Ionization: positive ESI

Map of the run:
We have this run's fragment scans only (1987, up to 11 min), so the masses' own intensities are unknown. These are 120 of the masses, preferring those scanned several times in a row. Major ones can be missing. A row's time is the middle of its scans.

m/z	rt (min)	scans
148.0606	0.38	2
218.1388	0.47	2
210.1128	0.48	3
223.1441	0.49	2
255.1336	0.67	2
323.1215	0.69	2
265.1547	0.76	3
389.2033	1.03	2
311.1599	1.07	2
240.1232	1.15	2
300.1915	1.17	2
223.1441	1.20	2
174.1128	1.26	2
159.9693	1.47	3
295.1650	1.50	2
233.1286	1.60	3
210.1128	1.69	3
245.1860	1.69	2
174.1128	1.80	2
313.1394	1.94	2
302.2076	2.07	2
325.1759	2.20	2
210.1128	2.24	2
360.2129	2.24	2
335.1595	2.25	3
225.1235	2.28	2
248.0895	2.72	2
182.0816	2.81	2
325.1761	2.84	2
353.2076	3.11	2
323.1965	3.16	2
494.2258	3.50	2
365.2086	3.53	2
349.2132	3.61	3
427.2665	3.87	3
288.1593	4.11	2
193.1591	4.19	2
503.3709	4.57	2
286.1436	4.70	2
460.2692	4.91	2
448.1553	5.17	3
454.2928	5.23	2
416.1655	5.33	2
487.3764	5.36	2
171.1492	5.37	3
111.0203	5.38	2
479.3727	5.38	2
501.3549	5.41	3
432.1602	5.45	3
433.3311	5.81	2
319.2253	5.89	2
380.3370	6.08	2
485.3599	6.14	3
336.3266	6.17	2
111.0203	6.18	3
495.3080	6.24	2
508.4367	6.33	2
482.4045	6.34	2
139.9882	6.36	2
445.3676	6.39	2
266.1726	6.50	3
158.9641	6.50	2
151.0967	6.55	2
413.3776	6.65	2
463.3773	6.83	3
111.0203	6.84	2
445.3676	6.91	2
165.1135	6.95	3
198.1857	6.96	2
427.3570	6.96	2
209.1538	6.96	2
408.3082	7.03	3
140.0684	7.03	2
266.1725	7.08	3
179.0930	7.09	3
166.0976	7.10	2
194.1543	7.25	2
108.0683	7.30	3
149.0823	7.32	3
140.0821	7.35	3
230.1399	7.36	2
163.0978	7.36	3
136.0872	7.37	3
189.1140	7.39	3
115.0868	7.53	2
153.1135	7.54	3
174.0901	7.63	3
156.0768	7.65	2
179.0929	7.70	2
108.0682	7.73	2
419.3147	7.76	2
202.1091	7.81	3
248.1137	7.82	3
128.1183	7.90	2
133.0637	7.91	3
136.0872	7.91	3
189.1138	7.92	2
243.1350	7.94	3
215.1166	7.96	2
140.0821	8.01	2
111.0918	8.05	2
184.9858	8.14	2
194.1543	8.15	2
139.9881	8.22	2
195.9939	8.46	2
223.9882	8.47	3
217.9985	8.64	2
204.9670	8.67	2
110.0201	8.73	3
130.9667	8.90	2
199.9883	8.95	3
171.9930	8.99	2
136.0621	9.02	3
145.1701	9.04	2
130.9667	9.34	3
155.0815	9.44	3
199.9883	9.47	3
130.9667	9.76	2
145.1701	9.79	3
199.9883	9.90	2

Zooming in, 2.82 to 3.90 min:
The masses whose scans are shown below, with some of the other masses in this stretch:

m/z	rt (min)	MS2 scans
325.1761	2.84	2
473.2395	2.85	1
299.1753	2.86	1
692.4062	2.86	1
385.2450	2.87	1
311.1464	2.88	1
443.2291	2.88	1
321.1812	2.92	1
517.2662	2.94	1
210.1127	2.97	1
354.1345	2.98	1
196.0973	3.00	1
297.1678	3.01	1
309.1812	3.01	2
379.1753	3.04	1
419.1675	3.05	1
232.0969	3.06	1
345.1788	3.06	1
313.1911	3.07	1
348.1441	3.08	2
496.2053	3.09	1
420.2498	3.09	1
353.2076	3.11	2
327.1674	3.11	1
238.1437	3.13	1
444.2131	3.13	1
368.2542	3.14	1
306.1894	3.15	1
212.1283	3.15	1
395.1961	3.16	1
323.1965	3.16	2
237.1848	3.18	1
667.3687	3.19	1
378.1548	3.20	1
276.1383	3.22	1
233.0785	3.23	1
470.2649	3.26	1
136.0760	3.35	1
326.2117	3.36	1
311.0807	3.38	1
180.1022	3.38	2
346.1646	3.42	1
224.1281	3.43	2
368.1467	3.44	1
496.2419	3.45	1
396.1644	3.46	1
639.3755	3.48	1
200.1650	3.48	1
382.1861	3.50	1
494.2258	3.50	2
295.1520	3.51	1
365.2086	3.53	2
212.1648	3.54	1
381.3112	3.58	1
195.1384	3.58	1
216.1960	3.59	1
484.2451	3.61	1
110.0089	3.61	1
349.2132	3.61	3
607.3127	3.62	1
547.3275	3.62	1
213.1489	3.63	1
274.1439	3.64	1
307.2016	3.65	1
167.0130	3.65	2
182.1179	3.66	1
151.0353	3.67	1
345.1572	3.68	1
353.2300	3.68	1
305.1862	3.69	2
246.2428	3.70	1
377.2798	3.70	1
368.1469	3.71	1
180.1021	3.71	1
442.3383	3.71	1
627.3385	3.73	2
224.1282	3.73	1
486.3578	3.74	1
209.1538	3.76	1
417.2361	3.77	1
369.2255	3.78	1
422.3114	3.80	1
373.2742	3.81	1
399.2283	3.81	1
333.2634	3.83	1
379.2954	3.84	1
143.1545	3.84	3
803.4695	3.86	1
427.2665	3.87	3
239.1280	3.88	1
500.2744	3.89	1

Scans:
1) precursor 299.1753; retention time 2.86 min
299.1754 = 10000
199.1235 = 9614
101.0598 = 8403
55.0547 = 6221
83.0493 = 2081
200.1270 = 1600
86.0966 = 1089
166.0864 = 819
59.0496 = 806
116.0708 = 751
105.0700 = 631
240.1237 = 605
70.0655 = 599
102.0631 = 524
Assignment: Formula candidates: C18H23N2O2+, score 0.70. Top candidate: [M+H]+ of C18H22N2O2. Under C18H23N2O2+: fragment formulas: 199.1235 C13H15N2+, 166.0864 C9H12NO2+, 116.0708 C5H10NO2+, 105.0700 C8H9+, 101.0598 C5H9O2+, 86.0966 C5H12N+, 83.0493 C5H7O+, 70.0655 C4H8N+, 59.0496 C3H7O+, 55.0547 C4H7+. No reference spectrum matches.

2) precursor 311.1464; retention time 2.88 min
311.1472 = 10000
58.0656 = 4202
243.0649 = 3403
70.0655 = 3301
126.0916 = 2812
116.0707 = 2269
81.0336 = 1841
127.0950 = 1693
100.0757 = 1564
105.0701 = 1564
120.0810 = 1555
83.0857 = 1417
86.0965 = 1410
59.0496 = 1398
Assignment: Low-mass fragments fit 126.0916 C7H12NO+, 120.0810 C8H10N+, 116.0707 C5H10NO2+, 105.0701 C8H9+, 100.0757 C5H10NO+, 86.0965 C5H12N+, 83.0857 C6H11+, 81.0336 C5H5O+, 70.0655 C4H8N+, 59.0496 C3H7O+, 58.0656 C3H8N+. No confident formula. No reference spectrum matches.

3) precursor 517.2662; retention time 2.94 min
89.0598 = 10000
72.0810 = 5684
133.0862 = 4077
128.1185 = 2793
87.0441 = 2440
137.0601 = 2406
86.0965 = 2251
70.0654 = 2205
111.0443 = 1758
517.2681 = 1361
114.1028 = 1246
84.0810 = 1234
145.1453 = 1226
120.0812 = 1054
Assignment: Low-mass fragments fit 145.1453 C6H17N4+, 137.0601 C8H9O2+, 133.0862 C6H13O3+, 128.1185 C6H14N3+, 120.0812 C8H10N+, 114.1028 C5H12N3+, 111.0443 C6H7O2+, 89.0598 C4H9O2+, 87.0441 C4H7O2+, 86.0965 C5H12N+, 84.0810 C5H10N+, 72.0810 C4H10N+, 70.0654 C4H8N+. Formula candidates: C26H37N4O7+, score 0.11. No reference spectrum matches.

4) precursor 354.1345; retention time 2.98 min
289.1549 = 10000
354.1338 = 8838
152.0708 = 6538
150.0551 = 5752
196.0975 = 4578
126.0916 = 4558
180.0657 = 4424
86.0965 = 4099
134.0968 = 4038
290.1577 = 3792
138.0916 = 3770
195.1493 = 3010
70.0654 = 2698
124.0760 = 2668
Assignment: Low-mass fragments fit 152.0708 C8H10NO2+, 138.0916 C8H12NO+, 134.0968 C9H12N+, 126.0916 C7H12NO+, 124.0760 C7H10NO+, 86.0965 C5H12N+, 70.0654 C4H8N+. No confident formula. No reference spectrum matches.

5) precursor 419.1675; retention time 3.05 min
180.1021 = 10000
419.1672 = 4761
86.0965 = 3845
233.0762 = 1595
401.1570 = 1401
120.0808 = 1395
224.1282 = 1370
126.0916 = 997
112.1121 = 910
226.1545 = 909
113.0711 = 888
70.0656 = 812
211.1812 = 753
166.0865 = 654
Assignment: Neutral losses: H2O to 401.1570. Formula candidates: C18H23N6O6+, score 0.73. Top candidate: [M+H]+ of C18H22N6O6. Under C18H23N6O6+: fragments: 401.1570 C18H21N6O5+, 224.1282 C12H18NO3+, 180.1021 C10H14NO2+, 166.0865 C9H12NO2+, 126.0916 C7H12NO+, 120.0808 C8H10N+, 113.0711 C5H9N2O+, 112.1121 C7H14N+, 86.0965 C5H12N+, 70.0656 C4H8N+. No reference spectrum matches.

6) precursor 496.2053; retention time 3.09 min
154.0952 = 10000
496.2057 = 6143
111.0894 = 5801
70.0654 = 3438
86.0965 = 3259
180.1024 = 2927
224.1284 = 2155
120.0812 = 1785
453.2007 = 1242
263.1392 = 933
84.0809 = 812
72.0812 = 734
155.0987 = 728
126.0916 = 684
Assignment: Likely formula C24H31N3O7 ([M+Na]+, ion C24H31N3NaO7+). Confidence 0.71.
Assigned peaks:
496.2057 C24H31N3NaO7+ precursor
453.2007 C23H30N2NaO6+
263.1392 C14H19N2O3+
224.1284 C12H18NO3+
180.1024 C10H14NO2+
154.0952 C5H13N3NaO+
126.0916 C7H12NO+
120.0812 C8H10N+
111.0894 C4H12N2Na+
86.0965 C5H12N+
84.0809 C5H10N+
72.0812 C4H10N+
70.0654 C4H8N+

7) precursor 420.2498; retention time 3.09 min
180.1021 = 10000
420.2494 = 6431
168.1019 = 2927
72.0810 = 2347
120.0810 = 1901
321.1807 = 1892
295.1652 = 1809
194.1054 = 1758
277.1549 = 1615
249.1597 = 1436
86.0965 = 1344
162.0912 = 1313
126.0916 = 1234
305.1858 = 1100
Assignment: Tentative composition C22H34N3O5+. This scan alone may not settle the call. Confidence 0.68.
Assigned peaks:
420.2494 C22H34N3O5+ precursor
321.1807 C17H25N2O4+
305.1858 C17H25N2O3+
295.1652 C15H23N2O4+
277.1549 C15H21N2O3+
249.1597 C14H21N2O2+
194.1054 C10H14N2O2+•
180.1021 C10H14NO2+
168.1019 C9H14NO2+
162.0912 C10H12NO+
126.0916 C7H12NO+
120.0810 C8H10N+
86.0965 C5H12N+
72.0810 C4H10N+

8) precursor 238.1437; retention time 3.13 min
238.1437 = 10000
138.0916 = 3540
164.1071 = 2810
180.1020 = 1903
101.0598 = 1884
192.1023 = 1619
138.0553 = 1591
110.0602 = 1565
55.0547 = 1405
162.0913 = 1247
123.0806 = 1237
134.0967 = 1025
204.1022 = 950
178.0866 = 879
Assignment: Tentative composition C13H20NO3+. Confidence 0.88.
Assigned peaks:
238.1437 C13H20NO3+ precursor
204.1022 C12H14NO2+
192.1023 C11H14NO2+
180.1020 C10H14NO2+
178.0866 C10H12NO2+
164.1071 C10H14NO+
162.0913 C10H12NO+
138.0916 C8H12NO+
138.0553 C7H8NO2+
134.0967 C9H12N+
123.0806 C8H11O+
110.0602 C6H8NO+
101.0598 C5H9O2+
55.0547 C4H7+

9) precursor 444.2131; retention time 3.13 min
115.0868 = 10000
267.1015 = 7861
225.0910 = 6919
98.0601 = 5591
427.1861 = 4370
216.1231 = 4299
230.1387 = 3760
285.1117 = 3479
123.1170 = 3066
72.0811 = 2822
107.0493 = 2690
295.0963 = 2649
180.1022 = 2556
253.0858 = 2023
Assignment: Tentative composition C23H30N3O6+. Confidence 0.84.
Assigned peaks:
427.1861 C23H27N2O6+
295.0963 C18H15O4+
285.1117 C17H17O4+
267.1015 C17H15O3+
253.0858 C16H13O3+
230.1387 C11H20NO4+
225.0910 C15H13O2+
216.1231 C10H18NO4+
180.1022 C10H14NO2+
123.1170 C9H15+
115.0868 C5H11N2O+
107.0493 C7H7O+
98.0601 C5H8NO+
72.0811 C4H10N+

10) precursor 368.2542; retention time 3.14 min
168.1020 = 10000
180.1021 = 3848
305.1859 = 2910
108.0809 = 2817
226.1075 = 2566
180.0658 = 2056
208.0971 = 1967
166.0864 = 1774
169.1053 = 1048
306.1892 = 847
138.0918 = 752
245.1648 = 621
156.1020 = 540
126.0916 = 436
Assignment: Tentative composition C19H34N3O4+. Confidence 0.85.
Assigned peaks:
305.1859 C17H25N2O3+
226.1075 C11H16NO4+
208.0971 C11H14NO3+
180.1021 C10H14NO2+
180.0658 C9H10NO3+
168.1020 C9H14NO2+
166.0864 C9H12NO2+
156.1020 C8H14NO2+
138.0918 C8H12NO+
126.0916 C7H12NO+
108.0809 C7H10N+

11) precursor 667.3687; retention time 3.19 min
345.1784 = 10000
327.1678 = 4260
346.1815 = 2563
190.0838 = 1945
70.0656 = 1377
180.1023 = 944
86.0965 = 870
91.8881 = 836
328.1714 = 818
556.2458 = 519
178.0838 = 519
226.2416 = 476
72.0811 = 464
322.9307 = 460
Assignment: Low-mass fragments fit 86.0965 C5H12N+, 70.0656 C4H8N+. No confident formula. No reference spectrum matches.

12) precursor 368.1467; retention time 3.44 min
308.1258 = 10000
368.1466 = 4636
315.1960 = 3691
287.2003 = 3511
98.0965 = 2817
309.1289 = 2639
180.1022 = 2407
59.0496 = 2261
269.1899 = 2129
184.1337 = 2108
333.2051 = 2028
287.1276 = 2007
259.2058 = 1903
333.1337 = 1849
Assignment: Tentative composition C19H23NNaO5+. Confidence 0.51.
Assigned peaks:
368.1466 C19H23NNaO5+ precursor
308.1258 C17H19NNaO3+
287.1276 C17H19O4+
184.1337 C10H18NO2+
180.1022 C10H14NO2+
98.0965 C6H12N+
59.0496 C3H7O+

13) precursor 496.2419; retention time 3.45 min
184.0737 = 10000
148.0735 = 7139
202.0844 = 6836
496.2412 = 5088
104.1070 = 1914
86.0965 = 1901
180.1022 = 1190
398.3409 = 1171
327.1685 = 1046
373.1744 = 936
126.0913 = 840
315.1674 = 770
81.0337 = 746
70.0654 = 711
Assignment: Low-mass fragments fit 126.0913 C7H12NO+, 104.1070 C5H14NO+, 86.0965 C5H12N+, 81.0337 C5H5O+, 70.0654 C4H8N+. Formula candidates: C25H35N3NaO6+, score 0.14. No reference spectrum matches.

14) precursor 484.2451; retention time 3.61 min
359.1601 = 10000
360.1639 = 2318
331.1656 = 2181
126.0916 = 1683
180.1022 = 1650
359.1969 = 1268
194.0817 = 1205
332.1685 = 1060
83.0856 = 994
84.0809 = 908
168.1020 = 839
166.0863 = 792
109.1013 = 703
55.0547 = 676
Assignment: Tentative composition C26H34N3O6+. Confidence 0.88. Class: Tetrapyrroles and derivatives. This scan alone may not settle the call.
Assigned peaks:
359.1969 C20H27N2O4+
359.1601 C19H23N2O5+
331.1656 C18H23N2O4+
194.0817 C10H12NO3+
180.1022 C10H14NO2+
168.1020 C9H14NO2+
166.0863 C9H12NO2+
126.0916 C7H12NO+
109.1013 C8H13+
84.0809 C5H10N+
83.0856 C6H11+
55.0547 C4H7+

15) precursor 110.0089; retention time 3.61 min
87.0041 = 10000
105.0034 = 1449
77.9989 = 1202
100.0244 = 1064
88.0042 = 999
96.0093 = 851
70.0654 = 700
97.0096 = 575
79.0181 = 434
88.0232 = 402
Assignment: Reads as magnesium adduct ion (MgC3H4NO2+). Confidence 0.94.

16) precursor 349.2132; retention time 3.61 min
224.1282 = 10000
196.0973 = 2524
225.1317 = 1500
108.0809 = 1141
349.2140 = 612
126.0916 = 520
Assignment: Low-mass fragments fit 126.0916 C7H12NO+, 108.0809 C7H10N+. Formula candidates: C19H29N2O4+, score 0.31. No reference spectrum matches.

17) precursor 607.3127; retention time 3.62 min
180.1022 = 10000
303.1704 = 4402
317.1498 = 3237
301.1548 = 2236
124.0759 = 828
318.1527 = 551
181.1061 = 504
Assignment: Tentative composition C33H43N4O7+. Confidence 0.89. Class: Tetrapyrroles and derivatives.
Assigned peaks:
317.1498 C17H21N2O4+
303.1704 C17H23N2O3+
301.1548 C17H21N2O3+
180.1022 C10H14NO2+
124.0759 C7H10NO+

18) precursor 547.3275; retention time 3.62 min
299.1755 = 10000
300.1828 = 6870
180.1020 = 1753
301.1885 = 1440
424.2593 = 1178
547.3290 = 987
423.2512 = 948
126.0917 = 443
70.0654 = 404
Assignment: Likely formula C32H42N4O4 ([M+H]+, ion C32H43N4O4+). Confidence 0.78.
Assigned peaks:
547.3290 C32H43N4O4+ precursor
424.2593 C25H34N3O3+
300.1828 C18H24N2O2+•
299.1755 C18H23N2O2+
180.1020 C10H14NO2+
126.0917 C7H12NO+
70.0654 C4H8N+

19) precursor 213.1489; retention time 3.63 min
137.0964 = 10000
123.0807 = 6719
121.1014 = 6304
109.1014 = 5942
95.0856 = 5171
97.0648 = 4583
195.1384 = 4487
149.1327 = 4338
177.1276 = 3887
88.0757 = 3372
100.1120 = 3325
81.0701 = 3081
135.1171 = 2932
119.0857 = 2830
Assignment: Neutral losses: H2O to 195.1384, 2 H2O to 177.1276, CH2O2 + H2O to 149.1327. Low-mass fragments fit 149.1327 C11H17+, 137.0964 C9H13O+, 135.1171 C10H15+, 123.0807 C8H11O+, 121.1014 C9H13+, 109.1014 C8H13+, 97.0648 C6H9O+, 95.0856 C7H11+, 81.0701 C6H9+. No confident formula. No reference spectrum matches.

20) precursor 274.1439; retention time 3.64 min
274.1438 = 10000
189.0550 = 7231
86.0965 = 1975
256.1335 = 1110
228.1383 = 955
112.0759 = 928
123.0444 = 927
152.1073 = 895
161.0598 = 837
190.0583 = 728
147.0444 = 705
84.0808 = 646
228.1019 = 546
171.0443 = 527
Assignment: Tentatively O=C(C=CC=Cc1ccc(O)c(O)c1)N1CCCCC1 (C16H19NO3, [M+H]+). Confidence 0.63.
Chance of each structure for C16H19NO3 [M+H]+:
O=C(C=CC=Cc1ccc(O)c(O)c1)N1CCCCC1 (0.63)
other (0.37)
Assigned peaks:
274.1438 C16H20NO3+ precursor
256.1335 C16H18NO2+
228.1383 C15H18NO+
228.1019 C14H14NO2+
189.0550 C11H9O3+
171.0443 C11H7O2+
161.0598 C10H9O2+
152.1073 C9H14NO+
147.0444 C9H7O2+
123.0444 C7H7O2+
112.0759 C6H10NO+
86.0965 C5H12N+
84.0808 C5H10N+

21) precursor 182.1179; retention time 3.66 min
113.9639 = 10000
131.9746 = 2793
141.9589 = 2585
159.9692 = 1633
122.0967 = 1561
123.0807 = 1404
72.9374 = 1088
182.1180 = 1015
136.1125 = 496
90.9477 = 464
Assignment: Composition C10H16NO2+; not identified further. This scan alone may not settle the call. Some main peaks are unassigned, so the spectrum may be mixed.

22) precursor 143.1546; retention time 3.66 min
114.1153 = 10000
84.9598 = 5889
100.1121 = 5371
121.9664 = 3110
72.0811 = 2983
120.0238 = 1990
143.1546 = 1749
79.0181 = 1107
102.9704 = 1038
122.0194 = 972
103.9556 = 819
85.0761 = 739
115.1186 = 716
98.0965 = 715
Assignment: Likely formula C8H18N2 ([M+H]+, ion C8H19N2+). Confidence 0.73.
Assigned peaks:
143.1546 C8H19N2+ precursor
100.1121 C6H14N+
98.0965 C6H12N+
85.0761 C4H9N2+
72.0811 C4H10N+

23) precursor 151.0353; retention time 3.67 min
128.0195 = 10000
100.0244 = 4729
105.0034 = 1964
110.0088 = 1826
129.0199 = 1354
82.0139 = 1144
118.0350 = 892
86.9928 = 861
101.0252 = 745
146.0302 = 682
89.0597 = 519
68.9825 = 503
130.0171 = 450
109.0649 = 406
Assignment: Reads as magnesium adduct ion (MgC5H7N2O2+). Confidence 0.79.

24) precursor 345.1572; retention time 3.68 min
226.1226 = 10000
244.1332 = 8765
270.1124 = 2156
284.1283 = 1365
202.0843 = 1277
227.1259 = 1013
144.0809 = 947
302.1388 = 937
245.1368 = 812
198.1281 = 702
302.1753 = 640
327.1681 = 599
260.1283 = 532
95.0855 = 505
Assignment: Low-mass fragments fit 144.0809 C10H10N+, 95.0855 C7H11+. No confident formula. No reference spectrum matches.

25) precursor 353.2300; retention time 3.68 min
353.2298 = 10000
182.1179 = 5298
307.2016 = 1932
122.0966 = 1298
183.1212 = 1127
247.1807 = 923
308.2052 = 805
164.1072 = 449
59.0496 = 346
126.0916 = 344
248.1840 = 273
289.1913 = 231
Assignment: Tentative composition C18H34NaO5+. This spectrum alone may not be enough to confirm it.

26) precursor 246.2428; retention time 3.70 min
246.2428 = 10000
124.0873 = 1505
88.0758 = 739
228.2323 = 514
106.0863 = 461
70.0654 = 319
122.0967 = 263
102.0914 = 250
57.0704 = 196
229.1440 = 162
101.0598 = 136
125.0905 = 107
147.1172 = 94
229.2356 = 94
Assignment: Composition C14H32NO2+; not identified further. Confidence 1.00. Class: Fatty Acyls.
Assigned peaks:
246.2428 C14H32NO2+ precursor
228.2323 C14H30NO+
101.0598 C5H9O2+
57.0704 C4H9+

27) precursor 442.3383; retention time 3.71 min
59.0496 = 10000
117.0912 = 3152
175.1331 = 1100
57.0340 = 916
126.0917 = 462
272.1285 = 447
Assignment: Likely PPG (7), CC(O)COC(C)COC(C)COC(C)COC(C)COC(C)COC(C)CO (C21H44O8, [M+NH4]+). Confidence 0.82. Class: Organooxygen compounds.
Chance of each structure for C21H44O8 [M+NH4]+:
PPG (7), CC(O)COC(C)COC(C)COC(C)COC(C)COC(C)COC(C)CO (0.82)
CC(O)COCC(C)OCC(C)OCC(C)OCC(C)OCC(C)OCC(C)O (0.03)
other (0.15)
Assigned peaks:
175.1331 C9H19O3+
117.0912 C6H13O2+
59.0496 C3H7O+
57.0340 C3H5O+

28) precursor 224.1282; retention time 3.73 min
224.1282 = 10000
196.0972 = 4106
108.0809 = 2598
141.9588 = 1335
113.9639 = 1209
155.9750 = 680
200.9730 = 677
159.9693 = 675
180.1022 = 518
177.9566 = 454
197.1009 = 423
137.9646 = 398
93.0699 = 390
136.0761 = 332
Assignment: Tentative composition C12H18NO3+. Confidence 0.62.
Assigned peaks:
224.1282 C12H18NO3+ precursor
196.0972 C10H14NO3+
180.1022 C10H14NO2+
136.0761 C8H10NO+
108.0809 C7H10N+
93.0699 C7H9+

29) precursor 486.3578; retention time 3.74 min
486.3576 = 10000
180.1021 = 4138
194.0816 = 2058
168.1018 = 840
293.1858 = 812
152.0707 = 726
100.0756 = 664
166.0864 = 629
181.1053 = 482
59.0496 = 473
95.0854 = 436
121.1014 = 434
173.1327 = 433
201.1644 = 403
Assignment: Tentative composition C30H48NO4+. Confidence 0.83.
Assigned peaks:
486.3576 C30H48NO4+ precursor
201.1644 C15H21+
194.0816 C10H12NO3+
180.1021 C10H14NO2+
173.1327 C13H17+
168.1018 C9H14NO2+
166.0864 C9H12NO2+
152.0707 C8H10NO2+
121.1014 C9H13+
100.0756 C5H10NO+
95.0854 C7H11+
59.0496 C3H7O+

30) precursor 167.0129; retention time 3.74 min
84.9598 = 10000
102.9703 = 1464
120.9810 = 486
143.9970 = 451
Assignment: Likely inorganic or metal-containing ion. Confidence 0.80.

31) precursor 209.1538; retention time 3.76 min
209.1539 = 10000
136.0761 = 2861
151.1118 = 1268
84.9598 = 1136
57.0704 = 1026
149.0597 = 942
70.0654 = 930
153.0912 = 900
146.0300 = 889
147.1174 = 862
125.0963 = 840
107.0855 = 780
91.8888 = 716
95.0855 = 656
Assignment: Neutral losses: C4H8 to 153.0912. Low-mass fragments fit 153.0912 C9H13O2+, 151.1118 C10H15O+, 147.1174 C11H15+, 136.0761 C8H10NO+, 125.0963 C8H13O+, 107.0855 C8H11+, 95.0855 C7H11+, 57.0704 C4H9+. No confident formula. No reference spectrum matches.

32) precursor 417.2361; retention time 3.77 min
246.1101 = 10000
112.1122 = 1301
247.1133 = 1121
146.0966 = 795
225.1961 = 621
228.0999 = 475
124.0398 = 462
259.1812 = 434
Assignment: Low-mass fragments fit 146.0966 C10H12N+, 112.1122 C7H14N+. Formula candidates: C21H34N2NaO5+, score 0.13. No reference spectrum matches.

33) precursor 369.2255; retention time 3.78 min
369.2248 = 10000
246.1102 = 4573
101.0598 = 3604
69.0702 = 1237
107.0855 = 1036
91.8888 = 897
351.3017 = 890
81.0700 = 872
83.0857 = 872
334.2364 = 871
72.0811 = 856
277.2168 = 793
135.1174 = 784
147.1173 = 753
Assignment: Likely formula C18H34O6 ([M+Na]+, ion C18H34NaO6+). Another ion of the same compound would help confirm this. Confidence 0.84.
Assigned peaks:
369.2248 C18H34NaO6+ precursor
277.2168 C18H29O2+
147.1173 C11H15+
135.1174 C10H15+
107.0855 C8H11+
101.0598 C5H9O2+
83.0857 C6H11+
81.0700 C6H9+
69.0702 C5H9+

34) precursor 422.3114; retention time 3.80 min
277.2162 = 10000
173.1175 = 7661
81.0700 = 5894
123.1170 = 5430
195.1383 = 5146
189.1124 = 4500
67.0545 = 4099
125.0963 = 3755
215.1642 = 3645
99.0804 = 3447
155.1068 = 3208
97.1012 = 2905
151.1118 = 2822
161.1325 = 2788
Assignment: Probably MG 18:1;O3, C21H40O7, as [M+NH4]+. Confidence 0.84.
Assigned peaks:
277.2162 C18H29O2+
215.1642 C12H23O3+
195.1383 C12H19O2+
189.1124 C9H17O4+
173.1175 C9H17O3+
161.1325 C12H17+
155.1068 C9H15O2+
151.1118 C10H15O+
125.0963 C8H13O+
123.1170 C9H15+
99.0804 C6H11O+
97.1012 C7H13+
81.0700 C6H9+
67.0545 C5H7+

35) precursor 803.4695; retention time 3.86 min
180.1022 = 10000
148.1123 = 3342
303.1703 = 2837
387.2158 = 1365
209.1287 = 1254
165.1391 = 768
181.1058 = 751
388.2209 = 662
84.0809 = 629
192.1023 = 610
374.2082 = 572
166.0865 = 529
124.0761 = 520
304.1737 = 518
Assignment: Low-mass fragments fit 166.0865 C9H12NO2+, 165.1391 C10H17N2+, 148.1123 C10H14N+, 124.0761 C7H10NO+, 84.0809 C5H10N+. No confident formula. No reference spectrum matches.

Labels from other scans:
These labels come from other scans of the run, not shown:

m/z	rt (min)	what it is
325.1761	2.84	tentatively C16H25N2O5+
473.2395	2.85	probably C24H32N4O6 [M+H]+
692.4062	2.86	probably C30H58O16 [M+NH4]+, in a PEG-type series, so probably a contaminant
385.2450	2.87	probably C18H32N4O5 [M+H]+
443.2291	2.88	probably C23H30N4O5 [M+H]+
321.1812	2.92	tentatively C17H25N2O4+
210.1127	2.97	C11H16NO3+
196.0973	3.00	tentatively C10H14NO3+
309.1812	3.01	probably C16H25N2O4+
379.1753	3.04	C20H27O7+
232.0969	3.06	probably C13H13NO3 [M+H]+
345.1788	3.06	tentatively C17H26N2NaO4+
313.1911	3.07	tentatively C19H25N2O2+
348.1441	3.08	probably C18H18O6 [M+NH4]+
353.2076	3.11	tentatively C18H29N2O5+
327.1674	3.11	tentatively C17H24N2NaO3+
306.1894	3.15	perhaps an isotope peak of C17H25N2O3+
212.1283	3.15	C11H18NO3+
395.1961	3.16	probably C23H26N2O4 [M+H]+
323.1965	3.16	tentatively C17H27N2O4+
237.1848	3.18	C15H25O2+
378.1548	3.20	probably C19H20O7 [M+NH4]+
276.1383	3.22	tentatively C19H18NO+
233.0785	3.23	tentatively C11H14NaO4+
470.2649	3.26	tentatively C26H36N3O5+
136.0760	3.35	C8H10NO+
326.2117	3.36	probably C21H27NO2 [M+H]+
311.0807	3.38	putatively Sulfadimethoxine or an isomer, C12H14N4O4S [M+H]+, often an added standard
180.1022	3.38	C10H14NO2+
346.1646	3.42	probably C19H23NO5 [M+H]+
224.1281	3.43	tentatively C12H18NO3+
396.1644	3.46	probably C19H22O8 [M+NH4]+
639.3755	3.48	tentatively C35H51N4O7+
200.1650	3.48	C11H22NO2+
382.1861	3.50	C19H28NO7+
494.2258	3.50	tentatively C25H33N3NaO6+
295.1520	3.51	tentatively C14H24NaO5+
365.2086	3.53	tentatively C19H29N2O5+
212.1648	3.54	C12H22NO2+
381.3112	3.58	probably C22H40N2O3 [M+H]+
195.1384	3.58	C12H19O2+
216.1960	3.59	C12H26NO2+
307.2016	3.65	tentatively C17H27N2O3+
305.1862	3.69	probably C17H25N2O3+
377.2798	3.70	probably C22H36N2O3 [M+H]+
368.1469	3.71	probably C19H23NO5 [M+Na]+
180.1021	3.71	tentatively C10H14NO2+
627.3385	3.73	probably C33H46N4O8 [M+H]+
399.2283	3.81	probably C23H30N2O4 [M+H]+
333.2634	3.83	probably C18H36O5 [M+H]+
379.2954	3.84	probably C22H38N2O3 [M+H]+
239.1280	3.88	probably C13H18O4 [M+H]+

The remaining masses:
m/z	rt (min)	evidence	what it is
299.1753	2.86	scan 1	unassigned
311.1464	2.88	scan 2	unassigned
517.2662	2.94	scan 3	unassigned
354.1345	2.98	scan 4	unassigned
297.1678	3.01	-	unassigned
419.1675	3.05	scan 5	unassigned
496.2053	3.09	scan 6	probably C24H31N3O7 [M+Na]+
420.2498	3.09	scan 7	tentatively C22H34N3O5+
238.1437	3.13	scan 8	tentatively C13H20NO3+
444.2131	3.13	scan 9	tentatively C23H30N3O6+
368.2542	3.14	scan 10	tentatively C19H34N3O4+
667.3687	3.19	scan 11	unassigned
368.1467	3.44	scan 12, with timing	probably [M+Na]+ of the molecule that gives 346.1646 (C19H23NO5)
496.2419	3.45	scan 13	unassigned
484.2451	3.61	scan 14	tentatively C26H34N3O6+
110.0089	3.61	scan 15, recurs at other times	probably a magnesium adduct ion (perhaps background, or a peak's tail)
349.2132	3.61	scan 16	unassigned
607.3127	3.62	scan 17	tentatively C33H43N4O7+
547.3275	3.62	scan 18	probably C32H42N4O4 [M+H]+
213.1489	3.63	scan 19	unassigned
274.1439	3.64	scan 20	tentatively O=C(C=CC=Cc1ccc(O)c(O)c1)N1CCCCC1, C16H19NO3 [M+H]+
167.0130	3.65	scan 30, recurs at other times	probably an inorganic or metal-containing ion (perhaps background, or a peak's tail)
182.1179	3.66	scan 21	probably C10H16NO2+ (the spectrum may be mixed)
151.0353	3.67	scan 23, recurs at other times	probably a magnesium adduct ion (perhaps background, or a peak's tail)
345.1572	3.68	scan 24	unassigned
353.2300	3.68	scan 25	tentatively C18H34NaO5+
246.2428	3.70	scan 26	C14H32NO2+
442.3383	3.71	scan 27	likely PPG (7), C21H44O8 [M+NH4]+, usually a lab contaminant
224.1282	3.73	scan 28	tentatively C12H18NO3+
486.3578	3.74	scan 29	tentatively C30H48NO4+
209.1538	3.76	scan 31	unassigned
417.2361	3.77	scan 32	unassigned
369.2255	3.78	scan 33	probably C18H34O6 [M+Na]+
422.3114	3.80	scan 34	likely MG 18:1;O3, C21H40O7 [M+NH4]+
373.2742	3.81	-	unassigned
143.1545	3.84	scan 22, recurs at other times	probably C8H18N2 [M+H]+ (perhaps background, or a peak's tail)
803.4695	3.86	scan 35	unassigned
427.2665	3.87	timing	probably [M+Na]+ of the molecule that gives 422.3114 (likely MG 18:1;O3)
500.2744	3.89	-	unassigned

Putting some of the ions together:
- At 3.42 min, 2 masses probably come from one molecule, C19H23NO5: 346.1646 [M+H]+ and 368.1467 [M+Na]+.
- At 3.80 min, 2 masses probably come from one molecule, likely MG 18:1;O3 (C21H40O7): 422.3114 [M+NH4]+ and 427.2665 [M+Na]+.